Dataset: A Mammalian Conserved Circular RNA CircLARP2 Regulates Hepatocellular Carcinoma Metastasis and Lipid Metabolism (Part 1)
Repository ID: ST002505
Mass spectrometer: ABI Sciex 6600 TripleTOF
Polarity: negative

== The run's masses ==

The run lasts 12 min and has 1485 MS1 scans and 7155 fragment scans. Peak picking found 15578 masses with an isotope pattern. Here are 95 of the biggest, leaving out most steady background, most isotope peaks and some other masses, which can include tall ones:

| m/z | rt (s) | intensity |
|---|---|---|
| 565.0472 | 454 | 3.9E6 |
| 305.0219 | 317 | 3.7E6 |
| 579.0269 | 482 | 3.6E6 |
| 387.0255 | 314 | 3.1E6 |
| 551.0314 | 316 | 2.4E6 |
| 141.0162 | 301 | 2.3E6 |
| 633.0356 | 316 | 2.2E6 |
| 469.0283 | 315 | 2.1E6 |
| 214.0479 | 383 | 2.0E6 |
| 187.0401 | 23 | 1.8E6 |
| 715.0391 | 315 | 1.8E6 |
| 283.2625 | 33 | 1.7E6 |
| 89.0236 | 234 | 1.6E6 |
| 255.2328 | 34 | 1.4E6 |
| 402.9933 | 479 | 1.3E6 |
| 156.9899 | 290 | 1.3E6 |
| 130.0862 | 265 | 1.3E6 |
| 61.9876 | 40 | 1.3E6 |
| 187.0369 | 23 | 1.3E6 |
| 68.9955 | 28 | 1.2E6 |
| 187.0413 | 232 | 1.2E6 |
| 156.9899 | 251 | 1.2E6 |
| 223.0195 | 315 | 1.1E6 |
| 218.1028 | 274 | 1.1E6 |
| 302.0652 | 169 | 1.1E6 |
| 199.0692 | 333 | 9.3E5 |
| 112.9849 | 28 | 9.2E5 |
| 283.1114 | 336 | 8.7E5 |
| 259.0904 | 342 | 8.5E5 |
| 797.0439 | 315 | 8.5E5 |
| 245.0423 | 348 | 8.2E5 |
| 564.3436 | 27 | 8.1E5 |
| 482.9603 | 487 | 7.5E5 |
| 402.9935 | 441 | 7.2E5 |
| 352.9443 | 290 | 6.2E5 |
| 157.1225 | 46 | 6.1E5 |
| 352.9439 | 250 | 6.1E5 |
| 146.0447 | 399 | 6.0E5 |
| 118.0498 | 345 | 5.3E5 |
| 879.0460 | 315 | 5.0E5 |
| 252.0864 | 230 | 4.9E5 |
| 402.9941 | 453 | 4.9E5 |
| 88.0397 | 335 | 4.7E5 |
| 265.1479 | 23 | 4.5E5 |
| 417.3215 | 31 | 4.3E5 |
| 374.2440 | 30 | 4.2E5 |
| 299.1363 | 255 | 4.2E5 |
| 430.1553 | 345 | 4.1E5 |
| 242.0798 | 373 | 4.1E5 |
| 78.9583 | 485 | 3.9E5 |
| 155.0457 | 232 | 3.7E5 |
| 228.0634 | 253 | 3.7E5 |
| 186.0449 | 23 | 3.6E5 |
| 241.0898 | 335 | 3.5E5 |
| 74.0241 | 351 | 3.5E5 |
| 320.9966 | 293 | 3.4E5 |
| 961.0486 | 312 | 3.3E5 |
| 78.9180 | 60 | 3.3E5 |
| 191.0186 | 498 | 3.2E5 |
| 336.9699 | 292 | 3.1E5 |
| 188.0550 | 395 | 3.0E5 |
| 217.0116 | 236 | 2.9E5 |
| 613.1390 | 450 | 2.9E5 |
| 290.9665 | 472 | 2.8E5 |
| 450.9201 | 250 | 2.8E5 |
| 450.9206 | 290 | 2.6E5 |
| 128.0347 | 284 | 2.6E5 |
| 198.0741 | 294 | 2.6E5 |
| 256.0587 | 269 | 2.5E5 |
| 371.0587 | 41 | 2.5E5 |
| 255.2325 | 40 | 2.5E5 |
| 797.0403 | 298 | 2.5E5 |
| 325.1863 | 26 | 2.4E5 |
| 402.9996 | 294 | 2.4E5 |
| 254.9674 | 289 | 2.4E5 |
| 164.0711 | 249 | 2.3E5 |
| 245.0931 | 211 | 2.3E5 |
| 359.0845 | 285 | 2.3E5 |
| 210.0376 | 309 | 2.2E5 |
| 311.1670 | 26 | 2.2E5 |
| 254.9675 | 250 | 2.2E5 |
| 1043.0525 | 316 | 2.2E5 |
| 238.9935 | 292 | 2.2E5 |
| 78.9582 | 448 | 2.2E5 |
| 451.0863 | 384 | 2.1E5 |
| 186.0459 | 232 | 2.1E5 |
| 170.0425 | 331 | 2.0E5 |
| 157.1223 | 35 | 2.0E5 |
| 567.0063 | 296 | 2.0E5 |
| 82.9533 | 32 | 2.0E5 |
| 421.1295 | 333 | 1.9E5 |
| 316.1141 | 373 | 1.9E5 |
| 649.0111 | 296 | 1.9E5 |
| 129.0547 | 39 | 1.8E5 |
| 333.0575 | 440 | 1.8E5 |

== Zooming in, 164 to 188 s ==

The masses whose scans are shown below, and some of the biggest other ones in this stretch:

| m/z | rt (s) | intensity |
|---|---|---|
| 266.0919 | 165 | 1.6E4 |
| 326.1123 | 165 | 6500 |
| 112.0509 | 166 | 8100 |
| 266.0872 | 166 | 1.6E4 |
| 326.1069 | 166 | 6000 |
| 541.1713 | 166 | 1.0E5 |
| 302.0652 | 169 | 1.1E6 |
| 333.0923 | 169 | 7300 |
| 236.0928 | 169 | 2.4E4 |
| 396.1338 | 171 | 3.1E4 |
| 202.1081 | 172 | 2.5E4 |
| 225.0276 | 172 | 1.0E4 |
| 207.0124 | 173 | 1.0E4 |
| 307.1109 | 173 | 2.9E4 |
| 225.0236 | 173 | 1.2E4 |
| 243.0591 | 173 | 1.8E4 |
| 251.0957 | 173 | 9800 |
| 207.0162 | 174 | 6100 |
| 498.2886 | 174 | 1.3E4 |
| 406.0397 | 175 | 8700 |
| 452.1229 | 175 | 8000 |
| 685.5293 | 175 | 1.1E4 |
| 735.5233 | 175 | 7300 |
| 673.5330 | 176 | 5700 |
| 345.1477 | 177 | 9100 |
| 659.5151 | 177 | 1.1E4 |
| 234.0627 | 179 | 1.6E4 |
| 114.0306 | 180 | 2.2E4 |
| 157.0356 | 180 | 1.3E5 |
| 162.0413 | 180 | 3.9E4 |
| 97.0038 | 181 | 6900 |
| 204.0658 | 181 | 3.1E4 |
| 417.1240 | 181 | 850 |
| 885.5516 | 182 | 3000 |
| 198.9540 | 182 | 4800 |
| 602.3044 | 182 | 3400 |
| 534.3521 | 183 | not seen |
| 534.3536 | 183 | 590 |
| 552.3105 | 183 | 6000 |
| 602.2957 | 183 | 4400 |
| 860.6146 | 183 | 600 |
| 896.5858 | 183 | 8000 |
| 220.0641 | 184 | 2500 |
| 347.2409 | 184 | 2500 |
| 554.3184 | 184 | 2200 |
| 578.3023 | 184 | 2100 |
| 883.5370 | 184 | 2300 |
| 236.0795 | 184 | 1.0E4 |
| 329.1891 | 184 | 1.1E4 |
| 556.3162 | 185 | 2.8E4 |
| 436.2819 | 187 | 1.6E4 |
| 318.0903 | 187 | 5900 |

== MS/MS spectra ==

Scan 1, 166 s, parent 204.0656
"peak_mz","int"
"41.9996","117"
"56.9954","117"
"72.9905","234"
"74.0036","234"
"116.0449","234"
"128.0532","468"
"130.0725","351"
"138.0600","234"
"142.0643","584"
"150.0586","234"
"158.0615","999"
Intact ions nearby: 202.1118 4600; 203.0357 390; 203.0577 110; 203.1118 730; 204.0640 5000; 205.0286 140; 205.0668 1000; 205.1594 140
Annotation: Composition C11H10NO3-; not identified further.

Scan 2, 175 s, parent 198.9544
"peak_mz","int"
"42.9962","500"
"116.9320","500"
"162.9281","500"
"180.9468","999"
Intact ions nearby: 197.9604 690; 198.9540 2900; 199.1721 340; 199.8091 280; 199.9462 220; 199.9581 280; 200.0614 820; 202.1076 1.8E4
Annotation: Likely inorganic or metal-containing ion.

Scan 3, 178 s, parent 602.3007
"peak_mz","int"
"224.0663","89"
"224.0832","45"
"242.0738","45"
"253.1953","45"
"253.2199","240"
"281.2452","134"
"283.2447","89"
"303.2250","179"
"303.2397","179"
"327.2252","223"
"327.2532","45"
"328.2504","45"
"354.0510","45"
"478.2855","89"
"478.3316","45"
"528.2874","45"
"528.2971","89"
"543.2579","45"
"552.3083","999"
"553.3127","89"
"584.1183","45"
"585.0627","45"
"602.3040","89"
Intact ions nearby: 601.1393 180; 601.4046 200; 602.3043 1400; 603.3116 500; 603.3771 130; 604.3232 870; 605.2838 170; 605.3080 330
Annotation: A weak lead: LPC 22:6, C30H50NO7P, [M+Cl]-. A better scan would help confirm this.
Peak assignments:
  602.3040 C30H50ClNO7P- precursor
  478.2855 C24H46ClNO4P-
  354.0510 C12H18ClNO7P-
  328.2504 C18H34NO4-
  327.2532 C19H35O4-
  253.1953 C19H25-

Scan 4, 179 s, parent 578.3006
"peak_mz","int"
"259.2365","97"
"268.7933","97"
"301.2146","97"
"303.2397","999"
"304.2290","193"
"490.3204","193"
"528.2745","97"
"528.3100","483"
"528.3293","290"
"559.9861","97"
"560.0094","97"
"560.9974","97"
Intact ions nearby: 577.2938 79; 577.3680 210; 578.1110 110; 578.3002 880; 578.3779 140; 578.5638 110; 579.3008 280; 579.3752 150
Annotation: Likely formula C28H50NO7P ([M+Cl]-, ion C28H50ClNO7P-). Class: Glycerophospholipids. A better scan would help confirm this.
Peak assignments:
  490.3204 C26H50ClNO3P- loss of C2O4
  304.2290 C19H30NO2-
  301.2146 C20H29O2-

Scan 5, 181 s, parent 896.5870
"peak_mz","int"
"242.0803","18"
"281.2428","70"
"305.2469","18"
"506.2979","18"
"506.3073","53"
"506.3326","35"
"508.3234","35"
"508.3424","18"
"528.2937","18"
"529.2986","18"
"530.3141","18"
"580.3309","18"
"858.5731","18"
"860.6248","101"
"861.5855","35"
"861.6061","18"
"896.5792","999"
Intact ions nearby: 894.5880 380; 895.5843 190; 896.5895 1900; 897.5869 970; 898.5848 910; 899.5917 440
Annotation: Tentative composition C46H87ClNO13-. This ion alone may not settle the call.
Peak assignments:
  896.5792 C46H87ClNO13- precursor
  858.5731 C43H85ClNO13- loss of C3H2
  580.3309 C27H50NO12-
  530.3141 C23H48NO12-
  528.2937 C24H47ClNO9-
  508.3424 C26H51ClNO6-
  506.3326 C25H48NO9-
  506.2979 C24H44NO10-
  305.2469 C20H33O2-

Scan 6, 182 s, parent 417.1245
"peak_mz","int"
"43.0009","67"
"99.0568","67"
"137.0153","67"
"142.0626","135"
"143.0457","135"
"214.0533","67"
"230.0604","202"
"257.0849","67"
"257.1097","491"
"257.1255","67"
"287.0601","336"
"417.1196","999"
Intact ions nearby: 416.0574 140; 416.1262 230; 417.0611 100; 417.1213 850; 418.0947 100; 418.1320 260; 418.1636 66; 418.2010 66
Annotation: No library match. Candidate ion formulas, none certain: C17H26N2O6PS-, score 0.12; C19H21N4O5S-, score 0.10. Low-mass fragments fit 143.0457 C5H7N2O3-, 99.0568 C4H7N2O-.

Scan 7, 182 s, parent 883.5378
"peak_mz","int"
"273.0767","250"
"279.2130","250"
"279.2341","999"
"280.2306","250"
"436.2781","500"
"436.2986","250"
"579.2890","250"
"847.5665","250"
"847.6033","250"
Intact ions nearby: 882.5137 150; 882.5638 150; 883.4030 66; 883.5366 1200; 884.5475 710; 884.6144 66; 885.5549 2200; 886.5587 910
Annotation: Likely formula C47H81O13P ([M-H]-, ion C47H80O13P-). A better scan would help confirm this.
Peak assignments:
  579.2890 C27H48O11P-
  436.2986 C29H40O3-•
  436.2781 C32H36O-•
  279.2341 C18H31O2-
  279.2130 C21H27-
  273.0767 C15H13O5-

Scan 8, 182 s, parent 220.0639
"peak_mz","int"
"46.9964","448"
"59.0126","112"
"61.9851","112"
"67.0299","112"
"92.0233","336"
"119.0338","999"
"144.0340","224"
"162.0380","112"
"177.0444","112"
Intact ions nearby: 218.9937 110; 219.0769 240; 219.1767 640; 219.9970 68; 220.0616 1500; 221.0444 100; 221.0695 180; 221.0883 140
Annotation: Composition C8H14NO4S-; not identified further. Class: Carboxylic acids and derivatives. A better scan would help confirm this.
Peak assignments:
  119.0338 C4H7O4-
  46.9964 CH3S-

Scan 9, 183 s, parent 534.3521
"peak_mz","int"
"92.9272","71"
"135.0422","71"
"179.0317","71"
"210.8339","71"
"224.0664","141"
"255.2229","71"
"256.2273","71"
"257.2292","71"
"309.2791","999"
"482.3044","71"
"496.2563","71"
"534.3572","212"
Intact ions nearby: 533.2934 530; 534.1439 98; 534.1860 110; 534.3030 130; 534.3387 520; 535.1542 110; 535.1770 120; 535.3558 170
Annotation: Tentative composition C27H53NO7P-. This ion alone may not settle the call.
Peak assignments:
  534.3572 C27H53NO7P- precursor
  482.3044 C26H45NO5P-
  309.2791 C20H37O2-
  256.2273 C15H30NO2-

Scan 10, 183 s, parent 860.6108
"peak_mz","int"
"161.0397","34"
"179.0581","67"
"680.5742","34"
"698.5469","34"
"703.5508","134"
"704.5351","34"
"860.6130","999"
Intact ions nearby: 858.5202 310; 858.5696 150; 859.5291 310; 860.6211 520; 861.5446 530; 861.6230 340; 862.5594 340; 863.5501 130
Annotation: Likely formula C46H87NO13 ([M-H]-, ion C46H86NO13-).
Peak assignments:
  860.6130 C46H86NO13- precursor
  704.5351 C38H74NO10-
  703.5508 C43H75O7-
  698.5469 C44H74O6-•
  680.5742 C45H76O4-•
  179.0581 C9H9NO3-•

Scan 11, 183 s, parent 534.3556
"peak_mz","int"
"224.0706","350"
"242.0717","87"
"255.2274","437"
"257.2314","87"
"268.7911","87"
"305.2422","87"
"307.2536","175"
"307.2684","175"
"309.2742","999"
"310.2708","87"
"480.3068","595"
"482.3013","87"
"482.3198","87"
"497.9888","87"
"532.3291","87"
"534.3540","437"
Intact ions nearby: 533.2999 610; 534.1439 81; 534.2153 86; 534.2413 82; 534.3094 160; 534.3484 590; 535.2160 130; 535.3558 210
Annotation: Tentative composition C27H53NO7P-. This ion alone may not settle the call.

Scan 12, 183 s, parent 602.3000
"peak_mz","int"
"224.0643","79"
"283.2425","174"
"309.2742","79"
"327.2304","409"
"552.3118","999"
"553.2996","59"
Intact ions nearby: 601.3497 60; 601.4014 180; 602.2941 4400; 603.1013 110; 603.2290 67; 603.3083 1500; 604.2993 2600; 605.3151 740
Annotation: Tentative composition C30H50ClNO7P-.

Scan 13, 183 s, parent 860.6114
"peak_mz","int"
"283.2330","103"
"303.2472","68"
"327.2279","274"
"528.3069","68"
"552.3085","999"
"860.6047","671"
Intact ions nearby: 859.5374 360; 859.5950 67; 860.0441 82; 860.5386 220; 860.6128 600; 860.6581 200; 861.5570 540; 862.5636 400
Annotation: Tentative composition C46H86NO13-. A better scan would help confirm this. Some main peaks are unassigned, so the spectrum may be mixed. The spectrum may be mixed.

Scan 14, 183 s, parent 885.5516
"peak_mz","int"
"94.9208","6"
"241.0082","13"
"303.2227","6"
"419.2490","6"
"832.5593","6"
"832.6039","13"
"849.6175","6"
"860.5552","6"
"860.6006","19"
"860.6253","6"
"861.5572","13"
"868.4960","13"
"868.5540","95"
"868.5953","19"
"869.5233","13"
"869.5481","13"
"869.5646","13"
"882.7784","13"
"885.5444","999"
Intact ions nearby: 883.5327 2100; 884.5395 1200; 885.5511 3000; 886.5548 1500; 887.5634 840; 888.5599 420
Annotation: Tentative composition C47H82O13P-.

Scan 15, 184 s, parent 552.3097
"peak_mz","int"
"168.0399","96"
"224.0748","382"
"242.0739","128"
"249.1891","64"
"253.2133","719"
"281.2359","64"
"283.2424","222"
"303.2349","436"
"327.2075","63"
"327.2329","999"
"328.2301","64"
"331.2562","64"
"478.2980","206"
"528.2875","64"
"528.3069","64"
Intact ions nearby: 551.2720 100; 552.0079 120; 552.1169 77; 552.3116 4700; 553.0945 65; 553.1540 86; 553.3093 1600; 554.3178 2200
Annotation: Elutes with scan 3, which has this ion among its fragments, so it may be a piece broken off in the ion source. From this scan alone: Likely formula C29H48NO7P ([M-H]-, ion C29H47NO7P-). Class: Glycerophospholipids. A better scan would help confirm this.
Peak assignments:
  327.2329 C22H31O2-
  327.2075 C18H32O3P-
  283.2424 C21H31-
Possible structures for C29H48NO7P [M-H]- (probability):
  CCC=CCC=CCC=CCC=CCC=CCC=CCCC(=O)OCC(O)COP(=O)(O)OCCN(C)C (in silico) 0.12
  not listed 0.88

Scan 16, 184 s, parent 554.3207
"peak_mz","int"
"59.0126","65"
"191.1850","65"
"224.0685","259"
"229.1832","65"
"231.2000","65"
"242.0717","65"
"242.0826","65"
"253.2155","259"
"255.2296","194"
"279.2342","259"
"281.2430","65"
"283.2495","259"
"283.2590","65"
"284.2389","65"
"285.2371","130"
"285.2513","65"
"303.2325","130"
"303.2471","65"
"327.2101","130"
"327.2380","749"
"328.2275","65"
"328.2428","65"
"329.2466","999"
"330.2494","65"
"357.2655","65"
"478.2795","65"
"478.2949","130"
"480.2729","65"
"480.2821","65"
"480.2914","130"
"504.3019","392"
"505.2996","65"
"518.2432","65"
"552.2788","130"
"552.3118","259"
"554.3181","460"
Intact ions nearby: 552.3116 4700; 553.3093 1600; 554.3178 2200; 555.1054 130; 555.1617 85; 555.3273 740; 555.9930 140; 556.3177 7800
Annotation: A weak lead: LPE 22:2, C27H52NO7P, [M+Na-2H]-. This ion alone may not settle the call.
Peak assignments:
  554.3181 C27H50NNaO7P- precursor
  480.2821 C24H44NNaO5P- loss of C3H6O2
  478.2949 C23H45NO7P- loss of C4H5Na
  327.2101 C18H32O3P-
  303.2325 C20H31O2-
  284.2389 C20H30N-
  279.2342 C18H31O2-
  242.0826 C14H12NO3-

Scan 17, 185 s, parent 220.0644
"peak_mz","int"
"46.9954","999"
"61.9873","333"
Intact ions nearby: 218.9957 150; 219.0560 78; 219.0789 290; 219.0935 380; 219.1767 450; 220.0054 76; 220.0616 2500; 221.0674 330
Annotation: Composition C8H14NO4S-; not identified further. Class: Carboxylic acids and derivatives. A better scan would help confirm this.
Peak assignments:
  46.9954 CH3S-

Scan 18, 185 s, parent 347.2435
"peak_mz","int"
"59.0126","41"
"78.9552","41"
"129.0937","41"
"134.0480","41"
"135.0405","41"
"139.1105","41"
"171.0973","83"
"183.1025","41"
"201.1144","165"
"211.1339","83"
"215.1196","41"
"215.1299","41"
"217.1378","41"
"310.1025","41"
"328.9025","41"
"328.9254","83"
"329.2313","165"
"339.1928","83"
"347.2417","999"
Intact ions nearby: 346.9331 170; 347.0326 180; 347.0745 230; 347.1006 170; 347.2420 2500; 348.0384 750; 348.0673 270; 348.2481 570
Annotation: Tentative composition C18H35O6-.

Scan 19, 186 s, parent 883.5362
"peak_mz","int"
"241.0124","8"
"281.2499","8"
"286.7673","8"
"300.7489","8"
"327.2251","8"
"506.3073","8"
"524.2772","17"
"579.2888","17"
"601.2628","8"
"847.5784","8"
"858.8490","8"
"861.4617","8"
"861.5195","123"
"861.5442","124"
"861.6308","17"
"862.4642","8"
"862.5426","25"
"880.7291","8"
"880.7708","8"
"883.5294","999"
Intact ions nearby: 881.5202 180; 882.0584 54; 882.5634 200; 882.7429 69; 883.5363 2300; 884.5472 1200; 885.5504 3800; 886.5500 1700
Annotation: Tentative composition C45H81NaO13P-. This ion alone may not settle the call.

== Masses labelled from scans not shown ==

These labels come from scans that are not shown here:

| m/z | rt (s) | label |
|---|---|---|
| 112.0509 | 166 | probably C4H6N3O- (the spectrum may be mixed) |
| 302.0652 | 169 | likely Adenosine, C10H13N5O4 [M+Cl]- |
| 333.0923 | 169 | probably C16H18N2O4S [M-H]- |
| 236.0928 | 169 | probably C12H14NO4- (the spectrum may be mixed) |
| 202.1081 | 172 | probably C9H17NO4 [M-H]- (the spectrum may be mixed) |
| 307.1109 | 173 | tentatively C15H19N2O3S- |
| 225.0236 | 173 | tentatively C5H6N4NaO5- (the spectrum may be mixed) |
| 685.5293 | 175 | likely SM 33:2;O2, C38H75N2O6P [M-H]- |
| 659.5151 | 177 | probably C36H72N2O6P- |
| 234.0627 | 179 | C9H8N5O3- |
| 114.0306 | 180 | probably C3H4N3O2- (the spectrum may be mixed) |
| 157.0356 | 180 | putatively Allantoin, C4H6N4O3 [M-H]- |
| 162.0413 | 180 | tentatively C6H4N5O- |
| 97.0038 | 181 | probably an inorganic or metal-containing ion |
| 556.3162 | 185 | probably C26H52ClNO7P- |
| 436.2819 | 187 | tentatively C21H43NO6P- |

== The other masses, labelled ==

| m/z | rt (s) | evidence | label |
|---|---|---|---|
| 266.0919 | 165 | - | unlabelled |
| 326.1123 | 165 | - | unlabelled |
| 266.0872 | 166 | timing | probably [M-H]- of the molecule that gives 302.0652 (likely Adenosine) |
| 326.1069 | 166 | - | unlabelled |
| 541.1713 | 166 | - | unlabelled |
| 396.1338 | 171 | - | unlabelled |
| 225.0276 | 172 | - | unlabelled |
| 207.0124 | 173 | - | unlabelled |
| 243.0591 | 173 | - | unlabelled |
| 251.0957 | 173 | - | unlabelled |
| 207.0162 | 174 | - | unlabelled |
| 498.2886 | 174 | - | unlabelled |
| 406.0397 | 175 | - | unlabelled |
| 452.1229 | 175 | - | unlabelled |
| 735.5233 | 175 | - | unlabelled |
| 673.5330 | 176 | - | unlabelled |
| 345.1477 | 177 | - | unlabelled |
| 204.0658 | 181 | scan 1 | probably C11H10NO3- |
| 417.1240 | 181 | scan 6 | unlabelled |
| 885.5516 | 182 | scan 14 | tentatively C47H82O13P- |
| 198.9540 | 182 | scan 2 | probably an inorganic or metal-containing ion |
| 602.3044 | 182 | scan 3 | tentatively LPC 22:6, C30H50NO7P [M+Cl]- |
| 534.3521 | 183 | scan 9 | tentatively C27H53NO7P- (not in the survey scan, so doubtful) |
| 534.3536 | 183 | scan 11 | tentatively C27H53NO7P- |
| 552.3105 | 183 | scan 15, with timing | C29H47NO7P-, probably an in-source fragment of the molecule that gives 602.3044 (tentatively LPC 22:6) |
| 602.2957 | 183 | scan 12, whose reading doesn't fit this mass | unlabelled |
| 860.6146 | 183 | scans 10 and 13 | probably C46H87NO13 [M-H]- |
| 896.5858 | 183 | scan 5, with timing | probably [M+Cl]- of the molecule that gives 860.6146 (C46H87NO13) |
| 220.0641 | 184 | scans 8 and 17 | probably C8H14NO4S- |
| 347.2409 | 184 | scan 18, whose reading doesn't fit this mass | unlabelled |
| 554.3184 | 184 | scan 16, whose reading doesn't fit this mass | unlabelled |
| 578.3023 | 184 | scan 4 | probably C28H50NO7P [M+Cl]- |
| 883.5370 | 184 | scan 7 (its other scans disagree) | probably C47H81O13P [M-H]- |
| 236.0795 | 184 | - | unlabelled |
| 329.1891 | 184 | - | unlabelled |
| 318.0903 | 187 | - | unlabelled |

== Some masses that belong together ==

- At 169 s, 2 masses probably come from one molecule, likely Adenosine (C10H13N5O4): 302.0652 [M+Cl]- and 266.0872 [M-H]-.
- At 182 s, 2 masses probably come from one molecule, tentatively LPC 22:6 (C30H50NO7P): 602.3044 [M+Cl]- and 552.3105 fragment.
- At 183 s, 2 masses probably come from one molecule, C46H87NO13: 860.6146 [M-H]- and 896.5858 [M+Cl]-.